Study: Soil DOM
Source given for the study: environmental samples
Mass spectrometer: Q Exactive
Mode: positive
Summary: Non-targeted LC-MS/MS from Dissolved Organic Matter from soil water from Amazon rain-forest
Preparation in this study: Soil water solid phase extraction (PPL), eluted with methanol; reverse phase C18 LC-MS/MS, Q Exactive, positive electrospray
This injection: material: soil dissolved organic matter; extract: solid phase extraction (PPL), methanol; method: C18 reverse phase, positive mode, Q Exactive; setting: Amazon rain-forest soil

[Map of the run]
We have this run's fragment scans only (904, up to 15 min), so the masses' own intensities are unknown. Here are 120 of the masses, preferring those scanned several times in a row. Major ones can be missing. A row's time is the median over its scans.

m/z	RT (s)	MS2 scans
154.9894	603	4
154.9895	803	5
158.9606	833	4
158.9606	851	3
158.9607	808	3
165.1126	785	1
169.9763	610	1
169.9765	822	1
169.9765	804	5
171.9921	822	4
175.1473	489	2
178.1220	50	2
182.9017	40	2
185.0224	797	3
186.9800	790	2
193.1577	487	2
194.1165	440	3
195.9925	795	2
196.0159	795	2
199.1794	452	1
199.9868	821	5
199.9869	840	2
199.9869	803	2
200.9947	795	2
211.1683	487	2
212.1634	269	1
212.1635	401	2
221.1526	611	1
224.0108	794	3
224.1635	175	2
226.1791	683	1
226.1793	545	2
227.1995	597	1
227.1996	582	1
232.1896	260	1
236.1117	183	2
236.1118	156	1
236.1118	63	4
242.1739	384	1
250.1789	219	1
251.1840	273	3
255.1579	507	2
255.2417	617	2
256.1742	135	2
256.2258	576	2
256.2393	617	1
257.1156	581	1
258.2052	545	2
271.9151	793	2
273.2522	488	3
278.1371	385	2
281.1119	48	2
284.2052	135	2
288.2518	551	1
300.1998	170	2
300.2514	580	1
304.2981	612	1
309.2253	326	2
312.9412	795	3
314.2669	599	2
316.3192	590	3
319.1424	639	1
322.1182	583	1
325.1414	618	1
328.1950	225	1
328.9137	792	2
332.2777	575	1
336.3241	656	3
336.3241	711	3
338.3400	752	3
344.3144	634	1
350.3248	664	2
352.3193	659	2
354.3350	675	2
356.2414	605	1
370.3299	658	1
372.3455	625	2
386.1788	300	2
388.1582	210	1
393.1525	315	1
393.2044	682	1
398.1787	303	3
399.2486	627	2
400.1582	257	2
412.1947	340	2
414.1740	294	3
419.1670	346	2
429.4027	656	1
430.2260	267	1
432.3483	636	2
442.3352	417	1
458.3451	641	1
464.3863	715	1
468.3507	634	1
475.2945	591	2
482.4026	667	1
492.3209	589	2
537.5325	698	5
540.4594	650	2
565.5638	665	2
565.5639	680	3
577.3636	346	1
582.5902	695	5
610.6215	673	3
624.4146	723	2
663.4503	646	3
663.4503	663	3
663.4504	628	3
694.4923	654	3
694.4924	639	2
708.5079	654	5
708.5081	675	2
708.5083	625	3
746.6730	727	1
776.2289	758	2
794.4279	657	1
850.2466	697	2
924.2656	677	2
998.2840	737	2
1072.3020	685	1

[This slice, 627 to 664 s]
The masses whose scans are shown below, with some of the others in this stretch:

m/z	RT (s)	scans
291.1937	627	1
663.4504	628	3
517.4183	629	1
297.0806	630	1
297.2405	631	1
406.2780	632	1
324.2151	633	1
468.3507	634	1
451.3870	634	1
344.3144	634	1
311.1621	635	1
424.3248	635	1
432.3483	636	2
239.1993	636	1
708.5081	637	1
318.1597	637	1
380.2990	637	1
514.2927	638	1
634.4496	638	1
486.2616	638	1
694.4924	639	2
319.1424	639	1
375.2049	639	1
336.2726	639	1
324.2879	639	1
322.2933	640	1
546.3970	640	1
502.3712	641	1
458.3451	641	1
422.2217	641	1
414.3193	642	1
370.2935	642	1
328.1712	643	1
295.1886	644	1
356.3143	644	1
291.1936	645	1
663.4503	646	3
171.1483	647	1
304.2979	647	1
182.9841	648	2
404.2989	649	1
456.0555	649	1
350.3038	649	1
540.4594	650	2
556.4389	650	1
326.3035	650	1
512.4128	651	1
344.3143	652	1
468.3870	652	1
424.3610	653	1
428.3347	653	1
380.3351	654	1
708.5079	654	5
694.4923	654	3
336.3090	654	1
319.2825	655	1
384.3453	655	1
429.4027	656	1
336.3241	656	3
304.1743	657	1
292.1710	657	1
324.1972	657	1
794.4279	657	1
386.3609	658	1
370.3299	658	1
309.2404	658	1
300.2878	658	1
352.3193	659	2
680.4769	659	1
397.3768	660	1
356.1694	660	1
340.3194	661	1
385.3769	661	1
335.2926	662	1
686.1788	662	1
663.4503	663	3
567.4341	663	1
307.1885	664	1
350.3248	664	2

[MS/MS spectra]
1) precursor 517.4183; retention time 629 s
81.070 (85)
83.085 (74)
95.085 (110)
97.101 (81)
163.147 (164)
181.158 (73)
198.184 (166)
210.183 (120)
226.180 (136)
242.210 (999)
Tentative composition C28H57N2O6+.
Fragment ions: 81.070 C6H9+; 83.085 C6H11+; 95.085 C7H11+; 97.101 C7H13+; 163.147 C12H19+; 181.158 C12H21O+; 198.184 C12H24NO+; 210.183 C13H24NO+; 226.180 C13H24NO2+; 242.210 C14H28NO2+

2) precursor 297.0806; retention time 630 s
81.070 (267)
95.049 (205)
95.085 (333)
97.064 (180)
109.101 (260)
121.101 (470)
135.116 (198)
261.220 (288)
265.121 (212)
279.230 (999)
Small ions: 135.116 C10H15+, 109.101 C8H13+, 97.064 C6H9O+, 95.085 C7H11+, 95.049 C6H7O+, 81.070 C6H9+.

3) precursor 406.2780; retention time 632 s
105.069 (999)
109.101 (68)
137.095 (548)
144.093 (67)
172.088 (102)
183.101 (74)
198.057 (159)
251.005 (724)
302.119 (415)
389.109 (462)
Ion formula C20H40NO7+; adduct and structure open. This scan alone may not settle the call.

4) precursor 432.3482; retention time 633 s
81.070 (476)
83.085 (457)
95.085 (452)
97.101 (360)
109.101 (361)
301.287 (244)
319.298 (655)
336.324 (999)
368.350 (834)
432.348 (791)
Tentative composition C24H50NO3S+.
Fragment ions: 81.070 C6H9+; 83.085 C6H11+; 95.085 C7H11+; 97.101 C7H13+; 109.101 C8H13+; 301.287 C22H37+; 319.298 C22H39O+; 336.324 C22H42NO+; 368.350 C23H46NO2+; 432.348 C24H50NO3S+ precursor

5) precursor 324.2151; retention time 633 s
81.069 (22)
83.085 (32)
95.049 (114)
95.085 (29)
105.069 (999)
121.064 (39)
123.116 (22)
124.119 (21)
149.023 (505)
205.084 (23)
C18H30NO4+; most likely C18H26O4 as [M+NH4]+. No structure assigned.
Fragment ions: 95.049 C6H7O+; 105.069 C8H9+; 149.023 C8H5O3+

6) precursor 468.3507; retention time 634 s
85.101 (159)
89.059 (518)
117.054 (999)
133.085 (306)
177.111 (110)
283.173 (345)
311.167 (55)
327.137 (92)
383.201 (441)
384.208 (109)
[M+NH4]+ of C23H46O8; a weak lead is CCCCCCCCCCOCCOCCOCCOCCOCCOCC(=O)OC or something close to it. Class: Carboxylic acids and derivatives.
Fragment ions: 85.101 C6H13+; 89.059 C4H9O2+; 117.054 C5H9O3+; 133.085 C6H13O3+; 177.111 C8H17O4+; 283.173 C12H27O7+

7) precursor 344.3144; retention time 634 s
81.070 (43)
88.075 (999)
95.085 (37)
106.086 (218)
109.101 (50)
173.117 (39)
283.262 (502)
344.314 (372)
[M+H]+ of C20H41NO3; a weak lead is N,N-bis(2-hydroxyethyl)hexadecanamide, CCCCCCCCCCCCCCCC(=O)N(CCO)CCO or something close to it.
Fragment ions: 81.070 C6H9+; 88.075 C4H10NO+; 106.086 C4H12NO2+; 109.101 C8H13+; 283.262 C18H35O2+; 344.314 C20H42NO3+ precursor

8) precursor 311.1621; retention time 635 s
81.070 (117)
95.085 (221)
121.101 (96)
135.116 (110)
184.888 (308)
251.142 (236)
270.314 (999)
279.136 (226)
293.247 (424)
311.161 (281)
Ion formula C20H23O3+; adduct and structure open. This scan alone may not settle the call. Much of the strong signal is not assigned to this ion.

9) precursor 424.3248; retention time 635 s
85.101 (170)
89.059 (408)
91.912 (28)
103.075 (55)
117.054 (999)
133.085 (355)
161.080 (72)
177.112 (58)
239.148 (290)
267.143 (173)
[M+NH4]+ of C21H42O7; probably CCCCCCCCCCOCCOCCOCCOCCOCC(=O)OC or a near isomer. Class: Carboxylic acids and derivatives.
Fragment ions: 85.101 C6H13+; 89.059 C4H9O2+; 103.075 C5H11O2+; 117.054 C5H9O3+; 133.085 C6H13O3+; 161.080 C7H13O4+; 177.112 C8H17O4+; 239.148 C10H23O6+; 267.143 C11H23O7+

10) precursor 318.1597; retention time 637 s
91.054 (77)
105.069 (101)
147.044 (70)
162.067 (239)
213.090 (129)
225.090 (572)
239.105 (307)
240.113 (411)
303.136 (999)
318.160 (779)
Formula candidates: C17H21FN3O2+, score 0.84. The first would be C17H20FN3O2 as [M+H]+. Assuming C17H21FN3O2+: assigned ions: 240.113 C11H15FN3O2+, 239.105 C16H15O2+, 225.090 C15H13O2+, 213.090 C14H13O2+, 162.067 C5H9FN3O2+, 147.044 C9H7O2+, 105.069 C8H9+, 91.054 C7H7+. Mass differences fit C6H6 to 240.113.

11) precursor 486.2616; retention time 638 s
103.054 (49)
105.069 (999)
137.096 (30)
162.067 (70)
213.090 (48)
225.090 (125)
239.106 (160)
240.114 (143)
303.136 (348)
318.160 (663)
Formula candidates: C31H36NO4+, score 0.89. The first would be C31H35NO4 as [M+H]+. Assuming C31H36NO4+: assigned ions: 303.136 C21H19O2+, 239.106 C16H15O2+, 225.090 C15H13O2+, 213.090 C14H13O2+, 105.069 C8H9+, 103.054 C8H7+.

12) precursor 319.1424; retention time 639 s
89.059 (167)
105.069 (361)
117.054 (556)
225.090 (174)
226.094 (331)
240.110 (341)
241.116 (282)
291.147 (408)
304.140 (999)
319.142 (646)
Tentative composition C20H19N2O2+. This scan alone may not settle the call.

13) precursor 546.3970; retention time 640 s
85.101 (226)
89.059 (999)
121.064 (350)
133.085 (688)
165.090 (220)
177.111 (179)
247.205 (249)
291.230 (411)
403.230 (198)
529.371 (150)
[M+NH4]+ of C29H52O8; a weak lead is CCCCCCCCCc1ccc(OCCOCCOCCOCCOCCOCCOCCO)cc1 or something close to it. Class: Benzene and substituted derivatives.
Fragment ions: 85.101 C6H13+; 121.064 C8H9O+; 165.090 C10H13O2+; 247.205 C17H27O+; 291.230 C19H31O2+; 403.230 C20H35O8+; 529.371 C29H53O8+
Possible structures for C29H52O8 [M+NH4]+ (probability): CCCCCCCCCc1ccc(OCCOCCOCCOCCOCCOCCOCCO)cc1 0.22; CCCCCCC(C)(C)c1ccc(OCCOCCOCCOCCOCCOCCOCCO)cc1 0.18; other 0.60

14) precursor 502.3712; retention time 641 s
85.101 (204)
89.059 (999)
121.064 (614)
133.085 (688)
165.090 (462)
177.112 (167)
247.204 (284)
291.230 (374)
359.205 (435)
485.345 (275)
C27H52NO7+; most likely C27H48O7 as [M+NH4]+. No structure assigned. Class: Benzene and substituted derivatives.
Fragment ions: 85.101 C6H13+; 121.064 C8H9O+; 165.090 C10H13O2+; 247.204 C17H27O+; 359.205 C18H31O7+; 485.345 C27H49O7+
Possible structures for C27H48O7 [M+NH4]+ (probability): CCCCCCC(C)(C)c1ccc(OCCOCCOCCOCCOCCOCCO)cc1 0.21; CCCCCCCCCc1ccc(OCCOCCOCCOCCOCCOCCO)cc1 0.14; other 0.65

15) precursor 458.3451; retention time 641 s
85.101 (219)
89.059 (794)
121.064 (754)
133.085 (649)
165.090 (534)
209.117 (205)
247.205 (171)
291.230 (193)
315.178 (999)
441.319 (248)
C25H48NO6+; most likely C25H44O6 as [M+NH4]+. No structure assigned. Class: Benzene and substituted derivatives.
Fragment ions: 85.101 C6H13+; 121.064 C8H9O+; 165.090 C10H13O2+; 209.117 C12H17O3+; 247.205 C17H27O+; 315.178 C16H27O6+; 441.319 C25H45O6+
Possible structures for C25H44O6 [M+NH4]+ (probability): CCCCCCC(C)(C)c1ccc(OCCOCCOCCOCCOCCO)cc1 0.28; CCCCCCCCCc1ccc(OCCOCCOCCOCCOCCO)cc1 0.14; other 0.58

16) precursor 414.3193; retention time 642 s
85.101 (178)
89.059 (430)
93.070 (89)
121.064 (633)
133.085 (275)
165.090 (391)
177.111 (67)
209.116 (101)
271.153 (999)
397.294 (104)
C23H44NO5+; most likely C23H40O5 as [M+NH4]+. No structure assigned.
Fragment ions: 85.101 C6H13+; 93.070 C7H9+; 121.064 C8H9O+; 165.090 C10H13O2+; 209.116 C12H17O3+; 271.153 C14H23O5+; 397.294 C23H41O5+

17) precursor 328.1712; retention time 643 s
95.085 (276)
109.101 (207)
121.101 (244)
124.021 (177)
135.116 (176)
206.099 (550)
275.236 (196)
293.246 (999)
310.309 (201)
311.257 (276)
Small ions: 135.116 C10H15+, 121.101 C9H13+, 109.101 C8H13+, 95.085 C7H11+.

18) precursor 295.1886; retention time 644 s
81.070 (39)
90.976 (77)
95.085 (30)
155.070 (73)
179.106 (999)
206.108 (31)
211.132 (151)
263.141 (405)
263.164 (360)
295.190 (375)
C17H27O4+; most likely C17H26O4 as [M+H]+. No structure assigned.
Fragment ions: 155.070 C8H11O3+; 179.106 C11H15O2+; 211.132 C12H19O3+; 263.164 C16H23O3+; 295.190 C17H27O4+ precursor

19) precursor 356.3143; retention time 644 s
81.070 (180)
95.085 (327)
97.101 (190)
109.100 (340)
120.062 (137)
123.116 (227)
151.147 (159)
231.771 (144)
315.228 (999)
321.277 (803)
Tentative composition C21H42NO3+.
Fragment ions: 81.070 C6H9+; 95.085 C7H11+; 97.101 C7H13+; 109.100 C8H13+; 123.116 C9H15+; 151.147 C11H19+; 321.277 C21H37O2+
Possible structures for C21H38O3 [M+NH4]+ (probability): CC(CCOC=O)CCC1C(C)(O)CCC2C(C)(C)CCCC21C 0.12; COC(=O)CC(C)CCC1C(C)(O)CCC2C(C)(C)CCCC21C 0.07; other 0.81

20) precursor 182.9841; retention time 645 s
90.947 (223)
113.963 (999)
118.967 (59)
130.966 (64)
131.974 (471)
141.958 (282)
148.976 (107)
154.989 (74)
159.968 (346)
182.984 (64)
Probably not a sample metabolite as such: iron adduct ion, FeC5H7N2O2+.

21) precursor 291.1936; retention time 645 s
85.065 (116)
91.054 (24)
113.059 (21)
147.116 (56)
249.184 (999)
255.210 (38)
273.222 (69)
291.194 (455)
Tentative composition C18H27O3+.
Fragment ions: 85.065 C5H9O+; 147.116 C11H15+; 249.184 C16H25O2+; 291.194 C18H27O3+ precursor
Possible structures for C18H26O3 [M+H]+ (probability): 1-[2,3-dimethyl-4-[1-(oxiran-2-yl)hexoxy]phenyl]ethanone, CCCCCC(Oc1ccc(C(C)=O)c(C)c1C)C1CO1 0.11; COc1cc(C)c(OC(C)=O)c2c1C(C)CCC2C(C)C 0.04; other 0.85

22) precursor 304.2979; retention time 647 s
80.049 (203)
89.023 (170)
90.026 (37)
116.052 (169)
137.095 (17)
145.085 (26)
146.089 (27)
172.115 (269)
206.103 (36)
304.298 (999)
Tentative composition C21H38N+. This scan alone may not settle the call.

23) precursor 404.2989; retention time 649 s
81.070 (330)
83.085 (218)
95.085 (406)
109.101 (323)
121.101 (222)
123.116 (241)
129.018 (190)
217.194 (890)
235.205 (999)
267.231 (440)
C21H42NO6+; most likely C21H38O6 as [M+NH4]+. No structure assigned.
Fragment ions: 81.070 C6H9+; 83.085 C6H11+; 95.085 C7H11+; 109.101 C8H13+; 121.101 C9H13+; 123.116 C9H15+; 129.018 C5H5O4+; 217.194 C16H25+; 267.231 C17H31O2+

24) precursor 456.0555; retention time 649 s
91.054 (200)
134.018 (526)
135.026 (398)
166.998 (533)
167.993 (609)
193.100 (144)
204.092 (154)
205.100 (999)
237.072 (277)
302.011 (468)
Formula candidates: C22H18NO6S2+, score 0.30. Small ions: 91.054 C7H7+.

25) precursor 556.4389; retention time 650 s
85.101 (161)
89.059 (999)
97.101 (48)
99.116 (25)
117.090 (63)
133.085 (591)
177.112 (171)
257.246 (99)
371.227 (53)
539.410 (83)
[M+NH4]+ of C28H58O9; a weak lead is Octaethylene glycol monododecyl ether, CCCCCCCCCCCCOCCOCCOCCOCCOCCOCCOCCOCCO or something close to it.
Fragment ions: 85.101 C6H13+; 89.059 C4H9O2+; 97.101 C7H13+; 117.090 C6H13O2+; 133.085 C6H13O3+; 177.112 C8H17O4+; 257.246 C16H33O2+; 371.227 C16H35O9+

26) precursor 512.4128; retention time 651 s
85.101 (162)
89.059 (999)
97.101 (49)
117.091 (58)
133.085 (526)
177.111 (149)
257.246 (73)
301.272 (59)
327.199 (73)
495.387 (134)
[M+NH4]+ of C26H54O8; probably Dodecylheptaglycol, CCCCCCCCCCCCOCCOCCOCCOCCOCCOCCOCCO or a near isomer. Class: Organooxygen compounds.
Fragment ions: 85.101 C6H13+; 89.059 C4H9O2+; 97.101 C7H13+; 117.091 C6H13O2+; 133.085 C6H13O3+; 177.111 C8H17O4+; 257.246 C16H33O2+; 327.199 C14H31O8+; 495.387 C26H55O8+

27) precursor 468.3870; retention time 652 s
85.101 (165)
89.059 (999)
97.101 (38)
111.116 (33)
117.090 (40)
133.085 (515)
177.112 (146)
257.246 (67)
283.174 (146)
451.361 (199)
C24H54NO7+; most likely C24H50O7 as [M+NH4]+. No structure assigned. Class: Organooxygen compounds.
Fragment ions: 85.101 C6H13+; 117.090 C6H13O2+; 257.246 C16H33O2+; 283.174 C12H27O7+; 451.361 C24H51O7+
Possible structures for C24H50O7 [M+NH4]+ (probability): Hexaethylene glycol monododecyl ether, CCCCCCCCCCCCOCCOCCOCCOCCOCCOCCO 0.38; CCCCCCCCCCC(C)OCCOCCOCCOCCOCCOCCO (in silico) 0.05; other 0.57

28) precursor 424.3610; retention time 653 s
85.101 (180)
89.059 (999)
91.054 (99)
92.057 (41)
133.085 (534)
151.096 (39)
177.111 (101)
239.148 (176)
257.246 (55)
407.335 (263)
[M+NH4]+ of C22H46O6; probably Laureth-5, CCCCCCCCCCCCOCCOCCOCCOCCOCCO or a near isomer. Class: Organooxygen compounds.
Fragment ions: 85.101 C6H13+; 91.054 C7H7+; 239.148 C10H23O6+; 407.335 C22H47O6+

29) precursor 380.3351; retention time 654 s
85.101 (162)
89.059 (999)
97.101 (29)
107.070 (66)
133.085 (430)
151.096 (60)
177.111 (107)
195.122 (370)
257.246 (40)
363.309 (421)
[M+NH4]+ of C20H42O5; probably 3,6,9,12-Tetraoxatetracosan-1-ol, CCCCCCCCCCCCOCCOCCOCCOCCO or a near isomer.
Fragment ions: 85.101 C6H13+; 107.070 C4H11O3+; 151.096 C6H15O4+; 195.122 C8H19O5+; 363.309 C20H43O5+

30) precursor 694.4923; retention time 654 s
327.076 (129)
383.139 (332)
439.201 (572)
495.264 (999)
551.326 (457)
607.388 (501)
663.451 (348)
Formula candidates: C43H69NO4P+, score 0.19. Mass differences fit CH5N to 663.451.

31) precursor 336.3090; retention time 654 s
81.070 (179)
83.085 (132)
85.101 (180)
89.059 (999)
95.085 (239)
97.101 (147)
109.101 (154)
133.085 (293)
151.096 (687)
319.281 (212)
[M+NH4]+ of C18H38O4; probably Triethylene Glycol Monododecyl Ether, CCCCCCCCCCCCOCCOCCOCCO or a near isomer. Class: Organooxygen compounds.
Fragment ions: 81.070 C6H9+; 83.085 C6H11+; 85.101 C6H13+; 95.085 C7H11+; 97.101 C7H13+; 109.101 C8H13+; 151.096 C6H15O4+

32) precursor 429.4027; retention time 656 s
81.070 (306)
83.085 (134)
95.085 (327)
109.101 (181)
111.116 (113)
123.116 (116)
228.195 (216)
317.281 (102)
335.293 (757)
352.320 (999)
Formula candidates: C25H53N2O3+, score 0.32. Small ions: 123.116 C9H15+, 111.116 C8H15+, 109.101 C8H13+, 95.085 C7H11+, 83.085 C6H11+, 81.070 C6H9+.

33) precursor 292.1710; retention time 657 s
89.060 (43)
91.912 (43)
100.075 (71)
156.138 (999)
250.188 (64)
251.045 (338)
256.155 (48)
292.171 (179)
Small ions: 156.138 C9H18NO+, 100.075 C5H10NO+.

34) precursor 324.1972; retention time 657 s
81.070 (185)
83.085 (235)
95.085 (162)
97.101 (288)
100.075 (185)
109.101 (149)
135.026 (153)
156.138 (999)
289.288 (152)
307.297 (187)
Formula candidates: C18H30NO2S+, score 0.66. The first would be C18H29NO2S as [M+H]+. Assuming C18H30NO2S+: assigned product ions: 156.138 C9H18NO+, 135.026 C8H7S+, 109.101 C8H13+, 100.075 C5H10NO+, 97.101 C7H13+, 95.085 C7H11+, 83.085 C6H11+, 81.070 C6H9+.

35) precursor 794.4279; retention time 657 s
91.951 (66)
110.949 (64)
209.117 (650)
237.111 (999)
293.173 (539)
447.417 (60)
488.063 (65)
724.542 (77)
Tentative composition C41H64NO14+.
Fragment ions: 209.117 C12H17O3+; 237.111 C13H17O4+; 293.173 C17H25O4+; 447.417 C30H55O2+

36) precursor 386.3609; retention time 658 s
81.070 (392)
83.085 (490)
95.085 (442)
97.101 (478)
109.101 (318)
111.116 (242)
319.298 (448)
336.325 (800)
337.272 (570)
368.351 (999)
C23H48NO3+; most likely C23H47NO3 as [M+H]+. No structure assigned. Class: Fatty Acyls.
Fragment ions: 81.070 C6H9+; 83.085 C6H11+; 95.085 C7H11+; 97.101 C7H13+; 109.101 C8H13+; 111.116 C8H15+; 319.298 C22H39O+; 336.325 C22H42NO+; 368.351 C23H46NO2+

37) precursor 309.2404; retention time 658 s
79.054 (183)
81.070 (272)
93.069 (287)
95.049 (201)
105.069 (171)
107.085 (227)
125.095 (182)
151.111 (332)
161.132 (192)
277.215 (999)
Likely the lipid FA 18:3;O methyl ester (C19H32O3, [M+H]+).
Fragment ions: 79.054 C6H7+; 81.070 C6H9+; 93.069 C7H9+; 95.049 C6H7O+; 105.069 C8H9+; 107.085 C8H11+; 125.095 C8H13O+; 151.111 C10H15O+; 161.132 C12H17+; 277.215 C18H29O2+

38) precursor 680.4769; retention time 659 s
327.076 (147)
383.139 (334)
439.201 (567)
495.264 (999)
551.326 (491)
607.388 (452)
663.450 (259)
Likely Tris(2,4-di-tert-butylphenyl)phosphate, CC(C)(C)c1ccc(OP(=O)(Oc2ccc(C(C)(C)C)cc2C(C)(C)C)Oc2ccc(C(C)(C)C)cc2C(C)(C)C)c(C(C)(C)C)c1 (C42H63O4P, [M+NH4]+). Class: Organic phosphoric acids and derivatives.
Fragment ions: 327.076 C18H16O4P+; 383.139 C22H24O4P+; 439.201 C26H32O4P+; 495.264 C30H40O4P+; 551.326 C34H48O4P+; 607.388 C38H56O4P+; 663.450 C42H64O4P+
Possible structures for C42H63O4P [M+NH4]+ (probability): Tris(2,4-di-tert-butylphenyl)phosphate, CC(C)(C)c1ccc(OP(=O)(Oc2ccc(C(C)(C)C)cc2C(C)(C)C)Oc2ccc(C(C)(C)C)cc2C(C)(C)C)c(C(C)(C)C)c1 0.74; other 0.26

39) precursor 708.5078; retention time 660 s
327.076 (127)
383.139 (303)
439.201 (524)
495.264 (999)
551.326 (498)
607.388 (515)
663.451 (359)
Formula candidates: C44H71NO4P+, score 0.15. Mass differences fit C2H7N to 663.451.

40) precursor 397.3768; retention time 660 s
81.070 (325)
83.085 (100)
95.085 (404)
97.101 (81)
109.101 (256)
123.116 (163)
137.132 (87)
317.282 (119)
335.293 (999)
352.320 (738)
Formula candidates: C24H49N2O2+, score 0.25. Mass differences fit C2H7N to 352.320. Small ions: 137.132 C10H17+, 123.116 C9H15+, 109.101 C8H13+, 97.101 C7H13+, 95.085 C7H11+, 83.085 C6H11+, 81.070 C6H9+.

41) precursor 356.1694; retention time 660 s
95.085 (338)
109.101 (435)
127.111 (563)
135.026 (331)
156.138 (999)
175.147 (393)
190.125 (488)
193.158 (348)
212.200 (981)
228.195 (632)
Formula candidates: C18H30NO2S2+, score 0.80; C17H26NO7+, score 0.20. The first would be C18H29NO2S2 as [M+H]+. Assuming C18H30NO2S2+: fragments: 228.195 C13H26NO2+, 212.200 C13H26NO+, 193.158 C13H21O+, 190.125 C9H20NOS+, 175.147 C13H19+, 156.138 C9H18NO+, 135.026 C8H7S+, 127.111 C8H15O+, 109.101 C8H13+, 95.085 C7H11+.

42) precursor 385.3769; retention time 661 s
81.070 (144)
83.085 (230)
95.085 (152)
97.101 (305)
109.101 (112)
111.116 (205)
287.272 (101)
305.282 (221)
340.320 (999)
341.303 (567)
Tentative composition C23H49N2O2+. The call may need more than this one scan.
Fragment ions: 81.070 C6H9+; 83.085 C6H11+; 95.085 C7H11+; 97.101 C7H13+; 109.101 C8H13+; 111.116 C8H15+; 340.320 C21H42NO2+

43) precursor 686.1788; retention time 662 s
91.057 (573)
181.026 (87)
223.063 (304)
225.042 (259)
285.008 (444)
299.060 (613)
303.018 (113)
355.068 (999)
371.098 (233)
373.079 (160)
Likely siloxane background ion.

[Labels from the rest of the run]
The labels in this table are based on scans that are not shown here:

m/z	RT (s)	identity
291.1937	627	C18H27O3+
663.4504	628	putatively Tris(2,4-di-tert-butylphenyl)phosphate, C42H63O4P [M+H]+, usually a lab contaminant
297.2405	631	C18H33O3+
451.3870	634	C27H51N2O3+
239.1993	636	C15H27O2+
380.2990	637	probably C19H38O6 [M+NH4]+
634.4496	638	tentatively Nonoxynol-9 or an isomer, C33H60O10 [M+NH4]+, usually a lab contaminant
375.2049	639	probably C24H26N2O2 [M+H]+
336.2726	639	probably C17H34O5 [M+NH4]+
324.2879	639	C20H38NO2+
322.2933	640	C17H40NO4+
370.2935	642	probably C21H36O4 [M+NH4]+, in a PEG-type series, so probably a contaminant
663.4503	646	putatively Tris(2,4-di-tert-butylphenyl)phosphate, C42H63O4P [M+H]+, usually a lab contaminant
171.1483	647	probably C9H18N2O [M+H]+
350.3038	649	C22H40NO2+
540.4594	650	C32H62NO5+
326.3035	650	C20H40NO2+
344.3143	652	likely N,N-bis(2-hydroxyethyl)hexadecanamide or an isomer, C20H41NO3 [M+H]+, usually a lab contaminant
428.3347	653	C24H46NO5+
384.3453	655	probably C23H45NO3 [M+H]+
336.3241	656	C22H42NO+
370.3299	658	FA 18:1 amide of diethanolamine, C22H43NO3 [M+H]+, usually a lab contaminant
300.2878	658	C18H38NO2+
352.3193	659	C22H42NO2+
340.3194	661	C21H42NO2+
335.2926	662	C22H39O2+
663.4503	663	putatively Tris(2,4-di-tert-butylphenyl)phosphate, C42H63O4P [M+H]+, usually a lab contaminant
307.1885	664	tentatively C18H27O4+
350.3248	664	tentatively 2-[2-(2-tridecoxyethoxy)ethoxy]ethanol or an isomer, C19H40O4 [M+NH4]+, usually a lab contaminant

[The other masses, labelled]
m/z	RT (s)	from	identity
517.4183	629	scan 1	tentatively C28H57N2O6+
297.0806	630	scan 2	unlabelled
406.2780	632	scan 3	probably C20H40NO7+
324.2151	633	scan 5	probably C18H26O4 [M+NH4]+
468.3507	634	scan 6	tentatively CCCCCCCCCCOCCOCCOCCOCCOCCOCC(=O)OC or an isomer, C23H46O8 [M+NH4]+, usually a lab contaminant
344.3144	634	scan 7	tentatively N,N-bis(2-hydroxyethyl)hexadecanamide or an isomer, C20H41NO3 [M+H]+, usually a lab contaminant
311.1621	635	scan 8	probably C20H23O3+ (the spectrum may be mixed)
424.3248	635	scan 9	likely CCCCCCCCCCOCCOCCOCCOCCOCC(=O)OC or an isomer, C21H42O7 [M+NH4]+, usually a lab contaminant
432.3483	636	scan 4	tentatively C24H50NO3S+
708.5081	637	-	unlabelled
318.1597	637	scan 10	unlabelled
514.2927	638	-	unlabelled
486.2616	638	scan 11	unlabelled
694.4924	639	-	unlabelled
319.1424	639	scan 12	tentatively C20H19N2O2+
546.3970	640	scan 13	tentatively CCCCCCCCCc1ccc(OCCOCCOCCOCCOCCOCCOCCO)cc1 or an isomer, C29H52O8 [M+NH4]+, usually a lab contaminant
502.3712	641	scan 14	probably C27H48O7 [M+NH4]+, in a PEG-type series, so probably a contaminant
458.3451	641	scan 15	probably C25H44O6 [M+NH4]+, in a PEG-type series, so probably a contaminant
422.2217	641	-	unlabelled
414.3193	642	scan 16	probably C23H40O5 [M+NH4]+, in a PEG-type series, so probably a contaminant
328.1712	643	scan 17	unlabelled
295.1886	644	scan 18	probably C17H26O4 [M+H]+
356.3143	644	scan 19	tentatively C21H42NO3+
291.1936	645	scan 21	tentatively C18H27O3+
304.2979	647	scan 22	tentatively C21H38N+
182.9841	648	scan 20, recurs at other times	probably an iron adduct ion (perhaps background, or a peak's tail)
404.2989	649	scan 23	probably C21H38O6 [M+NH4]+
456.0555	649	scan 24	unlabelled
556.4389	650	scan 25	tentatively Octaethylene glycol monododecyl ether or an isomer, C28H58O9 [M+NH4]+, usually a lab contaminant
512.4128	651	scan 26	likely Dodecylheptaglycol or an isomer, C26H54O8 [M+NH4]+, usually a lab contaminant
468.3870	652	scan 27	probably C24H50O7 [M+NH4]+, in a PEG-type series, so probably a contaminant
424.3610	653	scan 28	likely Laureth-5 or an isomer, C22H46O6 [M+NH4]+, usually a lab contaminant
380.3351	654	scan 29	likely 3,6,9,12-Tetraoxatetracosan-1-ol or an isomer, C20H42O5 [M+NH4]+, usually a lab contaminant
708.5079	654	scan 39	unlabelled
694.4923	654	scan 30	unlabelled
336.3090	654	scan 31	likely Triethylene Glycol Monododecyl Ether or an isomer, C18H38O4 [M+NH4]+, usually a lab contaminant
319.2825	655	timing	probably [M+H]+ of the molecule that gives 336.3090 (likely Triethylene Glycol Monododecyl Ether or an isomer), usually a lab contaminant
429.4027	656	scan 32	unlabelled
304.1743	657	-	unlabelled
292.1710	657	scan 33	unlabelled
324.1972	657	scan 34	unlabelled
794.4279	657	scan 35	tentatively C41H64NO14+
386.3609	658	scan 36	probably C23H47NO3 [M+H]+
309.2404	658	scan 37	likely FA 18:3;O methyl ester, C19H32O3 [M+H]+
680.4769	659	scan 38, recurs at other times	likely Tris(2,4-di-tert-butylphenyl)phosphate, C42H63O4P [M+NH4]+, usually a lab contaminant (perhaps background, or a peak's tail)
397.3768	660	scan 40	unlabelled
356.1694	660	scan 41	unlabelled
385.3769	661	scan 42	tentatively C23H49N2O2+
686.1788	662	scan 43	probably a siloxane background ion
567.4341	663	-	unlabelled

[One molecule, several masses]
- At 654 s, 2 masses probably come from one molecule, likely Triethylene Glycol Monododecyl Ether or an isomer (C18H38O4), usually a lab contaminant: 336.3090 [M+NH4]+ and 319.2825 [M+H]+.